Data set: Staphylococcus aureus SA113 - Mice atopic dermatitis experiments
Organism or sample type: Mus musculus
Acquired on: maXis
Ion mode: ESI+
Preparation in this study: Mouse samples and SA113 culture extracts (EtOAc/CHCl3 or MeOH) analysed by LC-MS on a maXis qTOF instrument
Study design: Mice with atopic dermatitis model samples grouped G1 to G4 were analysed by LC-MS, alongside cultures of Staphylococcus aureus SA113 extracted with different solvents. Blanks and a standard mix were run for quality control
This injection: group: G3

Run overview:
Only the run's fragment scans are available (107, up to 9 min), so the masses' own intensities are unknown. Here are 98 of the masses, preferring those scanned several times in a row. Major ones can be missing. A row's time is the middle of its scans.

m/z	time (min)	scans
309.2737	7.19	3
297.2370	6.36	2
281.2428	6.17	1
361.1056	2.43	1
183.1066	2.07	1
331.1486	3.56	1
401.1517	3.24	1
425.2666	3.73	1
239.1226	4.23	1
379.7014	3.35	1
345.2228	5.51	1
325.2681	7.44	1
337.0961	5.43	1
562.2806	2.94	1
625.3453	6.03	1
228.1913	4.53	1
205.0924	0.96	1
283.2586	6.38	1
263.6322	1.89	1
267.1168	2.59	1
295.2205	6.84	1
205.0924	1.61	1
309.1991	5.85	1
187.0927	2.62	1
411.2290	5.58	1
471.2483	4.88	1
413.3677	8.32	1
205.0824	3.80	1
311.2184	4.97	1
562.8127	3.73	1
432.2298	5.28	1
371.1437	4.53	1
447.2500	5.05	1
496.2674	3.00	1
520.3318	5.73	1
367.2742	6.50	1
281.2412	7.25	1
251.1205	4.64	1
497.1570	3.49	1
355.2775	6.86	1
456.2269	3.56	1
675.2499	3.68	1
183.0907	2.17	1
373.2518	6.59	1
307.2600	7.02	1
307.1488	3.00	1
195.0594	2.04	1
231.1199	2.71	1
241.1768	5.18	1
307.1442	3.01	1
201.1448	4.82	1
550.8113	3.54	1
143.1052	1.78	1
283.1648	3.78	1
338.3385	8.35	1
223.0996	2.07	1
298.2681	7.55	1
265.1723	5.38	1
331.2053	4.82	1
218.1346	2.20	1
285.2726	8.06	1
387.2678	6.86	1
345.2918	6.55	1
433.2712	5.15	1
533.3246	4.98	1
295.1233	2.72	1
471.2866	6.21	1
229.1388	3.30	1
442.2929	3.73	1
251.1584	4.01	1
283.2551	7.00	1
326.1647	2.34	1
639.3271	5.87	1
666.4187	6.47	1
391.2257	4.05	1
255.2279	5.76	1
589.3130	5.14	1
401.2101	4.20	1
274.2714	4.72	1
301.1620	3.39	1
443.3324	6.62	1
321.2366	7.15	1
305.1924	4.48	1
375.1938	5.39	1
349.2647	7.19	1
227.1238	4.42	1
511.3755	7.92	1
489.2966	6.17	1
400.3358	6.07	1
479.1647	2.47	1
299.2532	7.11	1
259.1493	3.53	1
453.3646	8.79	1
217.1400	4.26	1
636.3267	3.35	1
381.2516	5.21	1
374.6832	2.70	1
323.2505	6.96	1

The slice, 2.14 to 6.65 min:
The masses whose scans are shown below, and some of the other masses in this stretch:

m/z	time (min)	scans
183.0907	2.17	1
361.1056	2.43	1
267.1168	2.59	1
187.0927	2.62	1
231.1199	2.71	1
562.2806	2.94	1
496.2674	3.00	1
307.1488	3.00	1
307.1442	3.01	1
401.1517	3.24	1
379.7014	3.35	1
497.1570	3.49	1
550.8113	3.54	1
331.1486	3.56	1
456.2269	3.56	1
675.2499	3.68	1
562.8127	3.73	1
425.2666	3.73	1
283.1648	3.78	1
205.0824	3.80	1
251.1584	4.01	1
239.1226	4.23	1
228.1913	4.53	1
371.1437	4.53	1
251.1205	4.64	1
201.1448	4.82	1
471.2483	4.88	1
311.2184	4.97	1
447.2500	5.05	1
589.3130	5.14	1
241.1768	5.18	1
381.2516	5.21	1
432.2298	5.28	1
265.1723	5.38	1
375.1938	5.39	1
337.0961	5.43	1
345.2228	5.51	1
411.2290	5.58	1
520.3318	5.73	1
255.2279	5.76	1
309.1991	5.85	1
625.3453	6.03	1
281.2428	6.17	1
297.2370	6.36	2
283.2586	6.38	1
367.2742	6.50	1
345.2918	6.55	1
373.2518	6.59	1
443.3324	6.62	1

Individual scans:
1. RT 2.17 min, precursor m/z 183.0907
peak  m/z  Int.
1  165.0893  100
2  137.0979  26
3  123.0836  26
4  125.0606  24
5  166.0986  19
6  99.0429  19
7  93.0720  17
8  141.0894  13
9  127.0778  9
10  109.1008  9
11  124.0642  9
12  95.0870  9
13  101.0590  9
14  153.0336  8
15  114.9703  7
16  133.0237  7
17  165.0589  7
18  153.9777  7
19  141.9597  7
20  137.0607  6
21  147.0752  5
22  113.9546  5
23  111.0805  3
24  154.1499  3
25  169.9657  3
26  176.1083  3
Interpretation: Fragments with one fitting formula: 137.0979 C9H13O+. No confident formula. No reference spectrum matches.

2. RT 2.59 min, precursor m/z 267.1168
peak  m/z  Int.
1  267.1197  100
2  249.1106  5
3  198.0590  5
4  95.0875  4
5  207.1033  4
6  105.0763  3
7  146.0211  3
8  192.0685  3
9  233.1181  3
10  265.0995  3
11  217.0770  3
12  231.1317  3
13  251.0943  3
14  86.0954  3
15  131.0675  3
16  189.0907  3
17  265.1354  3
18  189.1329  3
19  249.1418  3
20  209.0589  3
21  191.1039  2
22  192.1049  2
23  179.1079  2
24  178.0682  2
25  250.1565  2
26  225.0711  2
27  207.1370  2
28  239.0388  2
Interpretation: Precursor loses H2O to 249.1106, C3H6 to 225.0711. Fragments with one fitting formula: 86.0954 C5H12N+. Possible markers: 86.0954 (leucine or isoleucine immonium). No confident formula. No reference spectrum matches.

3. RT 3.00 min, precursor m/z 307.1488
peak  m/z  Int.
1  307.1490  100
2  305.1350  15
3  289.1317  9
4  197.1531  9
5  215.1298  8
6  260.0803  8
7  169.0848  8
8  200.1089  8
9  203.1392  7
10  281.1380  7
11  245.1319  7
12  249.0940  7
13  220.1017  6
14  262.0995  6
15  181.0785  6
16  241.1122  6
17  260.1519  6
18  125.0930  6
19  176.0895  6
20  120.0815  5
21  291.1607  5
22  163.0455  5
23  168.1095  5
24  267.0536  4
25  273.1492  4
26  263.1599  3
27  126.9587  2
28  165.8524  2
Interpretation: Precursor loses CO2 to 263.1599. Fragments with one fitting formula: 120.0815 C8H10N+. Possible markers: 120.0815 (phenylalanine immonium). No confident formula. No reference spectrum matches.

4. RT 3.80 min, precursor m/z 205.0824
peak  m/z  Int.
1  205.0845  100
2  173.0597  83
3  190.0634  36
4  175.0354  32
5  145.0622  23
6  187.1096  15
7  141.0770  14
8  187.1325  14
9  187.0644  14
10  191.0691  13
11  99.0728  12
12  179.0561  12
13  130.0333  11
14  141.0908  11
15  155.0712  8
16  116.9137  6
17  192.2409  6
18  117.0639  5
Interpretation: Tentative composition C12H13O3+. May be an in-source fragment.

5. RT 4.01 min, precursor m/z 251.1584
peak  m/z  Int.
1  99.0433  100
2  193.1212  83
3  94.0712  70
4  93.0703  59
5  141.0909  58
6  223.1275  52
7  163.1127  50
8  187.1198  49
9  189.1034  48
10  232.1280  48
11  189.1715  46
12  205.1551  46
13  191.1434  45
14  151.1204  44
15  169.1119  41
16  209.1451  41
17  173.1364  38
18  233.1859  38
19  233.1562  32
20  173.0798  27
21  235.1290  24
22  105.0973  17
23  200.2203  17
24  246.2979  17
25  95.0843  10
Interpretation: Precursor loses CH2O2 to 205.1551. Fragments with one fitting formula: 93.0703 C7H9+. No confident formula. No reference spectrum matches.

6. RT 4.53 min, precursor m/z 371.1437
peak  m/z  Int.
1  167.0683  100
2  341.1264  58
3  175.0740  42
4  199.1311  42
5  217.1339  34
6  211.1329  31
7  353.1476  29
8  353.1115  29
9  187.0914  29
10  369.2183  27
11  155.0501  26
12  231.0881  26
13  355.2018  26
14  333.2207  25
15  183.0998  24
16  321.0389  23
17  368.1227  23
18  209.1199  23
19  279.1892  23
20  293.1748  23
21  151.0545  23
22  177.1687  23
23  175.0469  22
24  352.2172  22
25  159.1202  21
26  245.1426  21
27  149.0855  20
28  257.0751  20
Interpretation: Tentative composition C19H24NaO6+. Much of the strong signal is not assigned to this ion.

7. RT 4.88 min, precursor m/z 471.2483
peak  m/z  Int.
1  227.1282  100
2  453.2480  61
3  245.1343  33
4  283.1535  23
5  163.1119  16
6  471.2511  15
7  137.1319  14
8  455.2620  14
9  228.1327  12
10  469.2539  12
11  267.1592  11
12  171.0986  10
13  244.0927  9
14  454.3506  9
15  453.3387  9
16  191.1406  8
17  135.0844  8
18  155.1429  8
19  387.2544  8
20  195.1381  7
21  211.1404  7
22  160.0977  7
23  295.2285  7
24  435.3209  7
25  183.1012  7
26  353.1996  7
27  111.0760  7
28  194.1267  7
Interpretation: Tentative composition C26H40KO5+. Another ion of the same compound would help confirm this.
Annotated peaks:
137.1319 C10H17+
155.1429 C10H19O+
163.1119 C11H15O+
183.1012 C10H15O3+
195.1381 C12H19O2+
227.1282 C12H19O4+
245.1343 C19H17+
267.1592 C15H23O4+
283.1535 C15H23O5+ loss of C11H17K
295.2285 C18H31O3+ loss of C8H9KO2
387.2544 C24H35O4+ loss of C2H5KO
471.2511 C26H40KO5+ (precursor)

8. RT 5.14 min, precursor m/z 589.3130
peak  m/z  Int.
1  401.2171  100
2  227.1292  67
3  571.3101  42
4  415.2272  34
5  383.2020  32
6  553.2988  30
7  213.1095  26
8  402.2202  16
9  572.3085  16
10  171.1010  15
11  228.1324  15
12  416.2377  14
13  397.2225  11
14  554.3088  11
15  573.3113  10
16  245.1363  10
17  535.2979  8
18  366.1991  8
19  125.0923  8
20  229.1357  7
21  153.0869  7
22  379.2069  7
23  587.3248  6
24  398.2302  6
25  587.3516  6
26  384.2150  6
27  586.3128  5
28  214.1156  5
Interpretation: Tentative composition C29H49O12+.
Annotated peaks:
171.1010 C9H15O3+
227.1292 C12H19O4+
397.2225 C21H33O7+ loss of C8H16O5
401.2171 C20H33O8+ loss of C9H16O4
553.2988 C29H45O10+ loss of 2 H2O
571.3101 C29H47O11+ loss of H2O

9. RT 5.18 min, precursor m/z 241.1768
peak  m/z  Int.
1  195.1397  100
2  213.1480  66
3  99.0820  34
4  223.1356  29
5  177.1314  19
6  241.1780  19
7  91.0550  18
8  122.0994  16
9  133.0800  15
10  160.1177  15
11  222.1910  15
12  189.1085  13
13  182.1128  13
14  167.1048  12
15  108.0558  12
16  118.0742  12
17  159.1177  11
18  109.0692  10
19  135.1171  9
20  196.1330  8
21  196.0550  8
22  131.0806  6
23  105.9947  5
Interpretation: Precursor loses C2H4 to 213.1480. Ranked ion formulas (unconfirmed): C14H25O3+, score 0.34. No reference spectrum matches.

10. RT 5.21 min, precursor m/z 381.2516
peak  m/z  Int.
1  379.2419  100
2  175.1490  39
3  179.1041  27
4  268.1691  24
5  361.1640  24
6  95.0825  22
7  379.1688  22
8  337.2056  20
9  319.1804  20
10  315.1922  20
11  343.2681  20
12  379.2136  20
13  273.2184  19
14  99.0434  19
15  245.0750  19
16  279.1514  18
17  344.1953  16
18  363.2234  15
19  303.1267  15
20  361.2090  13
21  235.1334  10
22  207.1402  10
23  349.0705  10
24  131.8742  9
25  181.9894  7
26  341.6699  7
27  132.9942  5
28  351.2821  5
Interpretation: Ranked ion formulas (unconfirmed): C24H33N2O2+, score 0.21. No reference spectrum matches.

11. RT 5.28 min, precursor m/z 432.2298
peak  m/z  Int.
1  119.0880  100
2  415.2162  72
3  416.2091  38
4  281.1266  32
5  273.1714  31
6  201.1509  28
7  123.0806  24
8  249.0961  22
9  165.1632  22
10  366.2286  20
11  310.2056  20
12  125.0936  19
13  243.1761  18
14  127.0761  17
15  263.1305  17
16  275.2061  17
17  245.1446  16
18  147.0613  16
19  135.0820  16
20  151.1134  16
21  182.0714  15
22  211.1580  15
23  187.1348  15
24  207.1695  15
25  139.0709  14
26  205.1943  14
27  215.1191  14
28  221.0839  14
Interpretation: Fragments with one fitting formula: 151.1134 C10H15O+. No confident formula. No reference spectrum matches.

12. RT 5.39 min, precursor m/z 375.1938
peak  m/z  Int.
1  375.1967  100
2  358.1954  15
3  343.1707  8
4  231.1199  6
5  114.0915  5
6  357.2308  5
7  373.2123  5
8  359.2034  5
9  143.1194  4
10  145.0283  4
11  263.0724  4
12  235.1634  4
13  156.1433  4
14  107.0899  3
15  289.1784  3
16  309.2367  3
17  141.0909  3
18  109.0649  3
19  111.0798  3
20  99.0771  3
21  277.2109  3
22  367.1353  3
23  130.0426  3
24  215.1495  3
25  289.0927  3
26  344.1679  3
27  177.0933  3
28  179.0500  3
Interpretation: Precursor loses CH4O to 343.1707. Fragments with one fitting formula: 143.1194 C7H15N2O+. No confident formula. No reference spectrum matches.

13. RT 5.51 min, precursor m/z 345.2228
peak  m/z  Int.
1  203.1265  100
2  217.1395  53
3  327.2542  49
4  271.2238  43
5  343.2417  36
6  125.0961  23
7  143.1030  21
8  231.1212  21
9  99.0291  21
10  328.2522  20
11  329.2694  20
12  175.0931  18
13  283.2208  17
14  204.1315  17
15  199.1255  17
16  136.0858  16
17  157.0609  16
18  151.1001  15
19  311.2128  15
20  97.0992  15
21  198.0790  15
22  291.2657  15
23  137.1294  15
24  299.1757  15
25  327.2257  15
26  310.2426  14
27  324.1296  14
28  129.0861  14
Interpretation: Precursor loses C2H2O3 to 271.2238. No confident formula. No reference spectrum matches.

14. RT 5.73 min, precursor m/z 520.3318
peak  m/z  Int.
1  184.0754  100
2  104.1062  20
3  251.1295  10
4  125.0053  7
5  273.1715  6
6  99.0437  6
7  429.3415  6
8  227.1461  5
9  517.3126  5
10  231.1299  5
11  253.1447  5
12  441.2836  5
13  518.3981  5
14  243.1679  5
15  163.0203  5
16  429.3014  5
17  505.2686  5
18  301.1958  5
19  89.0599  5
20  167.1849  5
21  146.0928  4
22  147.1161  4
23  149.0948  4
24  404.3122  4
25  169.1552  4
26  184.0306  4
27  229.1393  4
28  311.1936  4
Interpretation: Tentatively the lipid LPC 18:2 (C26H50NO7P, [M+H]+).
Annotated peaks:
99.0437 C5H7O2+
104.1062 C5H14NO+
147.1161 C11H15+
149.0948 C10H13O+
251.1295 C14H19O4+
253.1447 C14H21O4+
301.1958 C16H30O3P+

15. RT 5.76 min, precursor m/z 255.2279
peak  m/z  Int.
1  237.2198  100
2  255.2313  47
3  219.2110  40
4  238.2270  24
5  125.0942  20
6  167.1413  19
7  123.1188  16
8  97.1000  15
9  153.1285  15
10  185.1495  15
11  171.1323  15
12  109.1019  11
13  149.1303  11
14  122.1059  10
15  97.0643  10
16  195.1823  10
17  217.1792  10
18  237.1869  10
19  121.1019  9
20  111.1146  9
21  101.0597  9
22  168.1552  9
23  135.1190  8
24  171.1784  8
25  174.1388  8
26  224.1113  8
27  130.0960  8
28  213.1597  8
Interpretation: Tentative composition C16H31O2+.
Ranked candidates for C16H30O2 [M+H]+:
0.07 5-hexadecanolide, CCCCCCCCCCCC1CCCC(=O)O1
0.03 5-Dodecyldihydro-2(3H)-furanone, CCCCCCCCCCCCC1CCC(=O)O1
0.90 other
Annotated peaks:
97.0643 C6H9O+ loss of C10H22O
97.1000 C7H13+ loss of C9H18O2
101.0597 C5H9O2+ loss of C11H22
109.1019 C8H13+ loss of C8H18O2
121.1019 C9H13+
153.1285 C10H17O+ loss of C6H14O
219.2110 C16H27+ loss of 2 H2O
237.2198 C16H29O+ loss of H2O
255.2313 C16H31O2+ (precursor)

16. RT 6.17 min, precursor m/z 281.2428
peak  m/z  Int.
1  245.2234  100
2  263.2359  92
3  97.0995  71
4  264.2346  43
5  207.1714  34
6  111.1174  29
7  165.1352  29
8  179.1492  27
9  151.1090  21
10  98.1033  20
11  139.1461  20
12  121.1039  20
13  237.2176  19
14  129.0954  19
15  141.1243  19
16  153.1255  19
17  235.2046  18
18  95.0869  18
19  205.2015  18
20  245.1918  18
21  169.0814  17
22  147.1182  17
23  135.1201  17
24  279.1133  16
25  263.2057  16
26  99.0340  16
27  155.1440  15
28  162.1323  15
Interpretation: Precursor loses H2O to 263.2359, 2 H2O to 245.2234, C2H6O to 235.2046. No confident formula. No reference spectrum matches.

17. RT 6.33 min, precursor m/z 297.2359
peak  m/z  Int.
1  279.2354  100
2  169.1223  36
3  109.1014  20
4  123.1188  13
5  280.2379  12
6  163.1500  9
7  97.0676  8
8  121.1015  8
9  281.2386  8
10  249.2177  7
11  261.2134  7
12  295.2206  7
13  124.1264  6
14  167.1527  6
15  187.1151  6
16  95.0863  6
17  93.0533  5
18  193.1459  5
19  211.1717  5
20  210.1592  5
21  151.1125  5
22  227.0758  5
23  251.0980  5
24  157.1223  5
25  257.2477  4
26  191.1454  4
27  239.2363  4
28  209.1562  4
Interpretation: Fragments with one fitting formula: 163.1500 C12H19+, 95.0863 C7H11+, 93.0533 C3H9O3+. No confident formula. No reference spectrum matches.

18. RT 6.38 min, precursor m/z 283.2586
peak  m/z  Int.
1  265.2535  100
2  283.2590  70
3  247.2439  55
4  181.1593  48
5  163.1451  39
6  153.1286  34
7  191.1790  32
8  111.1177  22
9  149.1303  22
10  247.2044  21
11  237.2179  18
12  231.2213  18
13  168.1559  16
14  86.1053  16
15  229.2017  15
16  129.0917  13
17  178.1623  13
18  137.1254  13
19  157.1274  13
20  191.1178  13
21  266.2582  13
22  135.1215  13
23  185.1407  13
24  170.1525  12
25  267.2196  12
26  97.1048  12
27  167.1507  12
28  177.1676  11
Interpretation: Precursor loses C2H6O to 237.2179. Ranked ion formulas (unconfirmed): C18H35O2+, score 0.14. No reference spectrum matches.

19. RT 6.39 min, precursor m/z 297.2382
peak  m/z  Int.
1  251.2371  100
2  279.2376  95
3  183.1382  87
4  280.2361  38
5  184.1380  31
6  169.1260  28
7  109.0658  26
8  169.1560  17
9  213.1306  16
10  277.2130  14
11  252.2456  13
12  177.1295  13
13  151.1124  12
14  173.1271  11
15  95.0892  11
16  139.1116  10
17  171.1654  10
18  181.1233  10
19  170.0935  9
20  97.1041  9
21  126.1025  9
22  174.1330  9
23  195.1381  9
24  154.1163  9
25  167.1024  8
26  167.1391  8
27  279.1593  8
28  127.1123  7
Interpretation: Tentative composition C18H33O3+. This scan alone may not settle the call. Much of the strong signal is not assigned to this ion.

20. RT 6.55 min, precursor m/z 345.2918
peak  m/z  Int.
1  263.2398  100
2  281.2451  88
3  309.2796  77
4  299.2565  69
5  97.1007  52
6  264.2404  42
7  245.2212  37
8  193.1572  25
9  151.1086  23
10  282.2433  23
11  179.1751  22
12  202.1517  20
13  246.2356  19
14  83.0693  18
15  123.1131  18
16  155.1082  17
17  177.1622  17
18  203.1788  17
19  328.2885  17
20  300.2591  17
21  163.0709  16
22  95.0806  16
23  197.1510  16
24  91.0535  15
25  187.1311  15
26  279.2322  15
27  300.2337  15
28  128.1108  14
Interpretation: Fragments with one fitting formula: 97.1007 C7H13+. No confident formula. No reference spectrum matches.

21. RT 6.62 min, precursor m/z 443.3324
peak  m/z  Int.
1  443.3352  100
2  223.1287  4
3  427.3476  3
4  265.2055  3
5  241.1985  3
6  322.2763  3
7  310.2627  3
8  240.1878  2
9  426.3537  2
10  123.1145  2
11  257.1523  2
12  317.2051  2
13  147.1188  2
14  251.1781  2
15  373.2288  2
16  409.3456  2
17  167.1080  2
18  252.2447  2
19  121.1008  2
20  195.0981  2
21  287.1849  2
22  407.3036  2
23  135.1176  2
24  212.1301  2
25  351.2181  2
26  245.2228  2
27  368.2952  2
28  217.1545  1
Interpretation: Precursor loses H2S to 409.3456. Fragments with one fitting formula: 135.1176 C10H15+. No confident formula. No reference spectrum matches.

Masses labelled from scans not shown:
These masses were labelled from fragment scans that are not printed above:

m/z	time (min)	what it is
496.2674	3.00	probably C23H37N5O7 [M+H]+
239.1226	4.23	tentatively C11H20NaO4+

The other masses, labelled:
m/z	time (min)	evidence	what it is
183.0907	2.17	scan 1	unassigned
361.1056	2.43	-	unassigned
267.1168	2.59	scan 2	unassigned
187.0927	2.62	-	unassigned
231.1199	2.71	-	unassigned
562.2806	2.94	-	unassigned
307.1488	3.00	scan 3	unassigned
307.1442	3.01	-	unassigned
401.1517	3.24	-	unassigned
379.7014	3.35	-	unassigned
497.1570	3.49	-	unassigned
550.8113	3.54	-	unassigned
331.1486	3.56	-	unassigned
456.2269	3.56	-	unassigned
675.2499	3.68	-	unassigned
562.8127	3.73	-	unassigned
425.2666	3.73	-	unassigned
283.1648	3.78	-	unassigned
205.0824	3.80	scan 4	tentatively C12H13O3+
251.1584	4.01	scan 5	unassigned
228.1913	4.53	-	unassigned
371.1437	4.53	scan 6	tentatively C19H24NaO6+ (the spectrum may be mixed)
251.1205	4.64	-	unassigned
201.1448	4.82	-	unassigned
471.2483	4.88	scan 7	tentatively C26H40KO5+
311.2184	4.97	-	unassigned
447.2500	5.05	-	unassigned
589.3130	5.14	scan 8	tentatively C29H49O12+
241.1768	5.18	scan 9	unassigned
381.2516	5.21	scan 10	unassigned
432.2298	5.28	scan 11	unassigned
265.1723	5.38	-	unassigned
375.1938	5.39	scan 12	unassigned
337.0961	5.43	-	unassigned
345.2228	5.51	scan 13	unassigned
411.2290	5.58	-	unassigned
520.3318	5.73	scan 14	tentatively LPC 18:2, C26H50NO7P [M+H]+
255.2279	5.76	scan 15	tentatively C16H31O2+
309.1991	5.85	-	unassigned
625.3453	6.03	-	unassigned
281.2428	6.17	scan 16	unassigned
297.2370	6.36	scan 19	tentatively C18H33O3+ (the spectrum may be mixed)
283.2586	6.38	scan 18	unassigned
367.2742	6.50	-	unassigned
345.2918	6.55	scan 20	unassigned
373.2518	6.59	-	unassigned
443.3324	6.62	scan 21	unassigned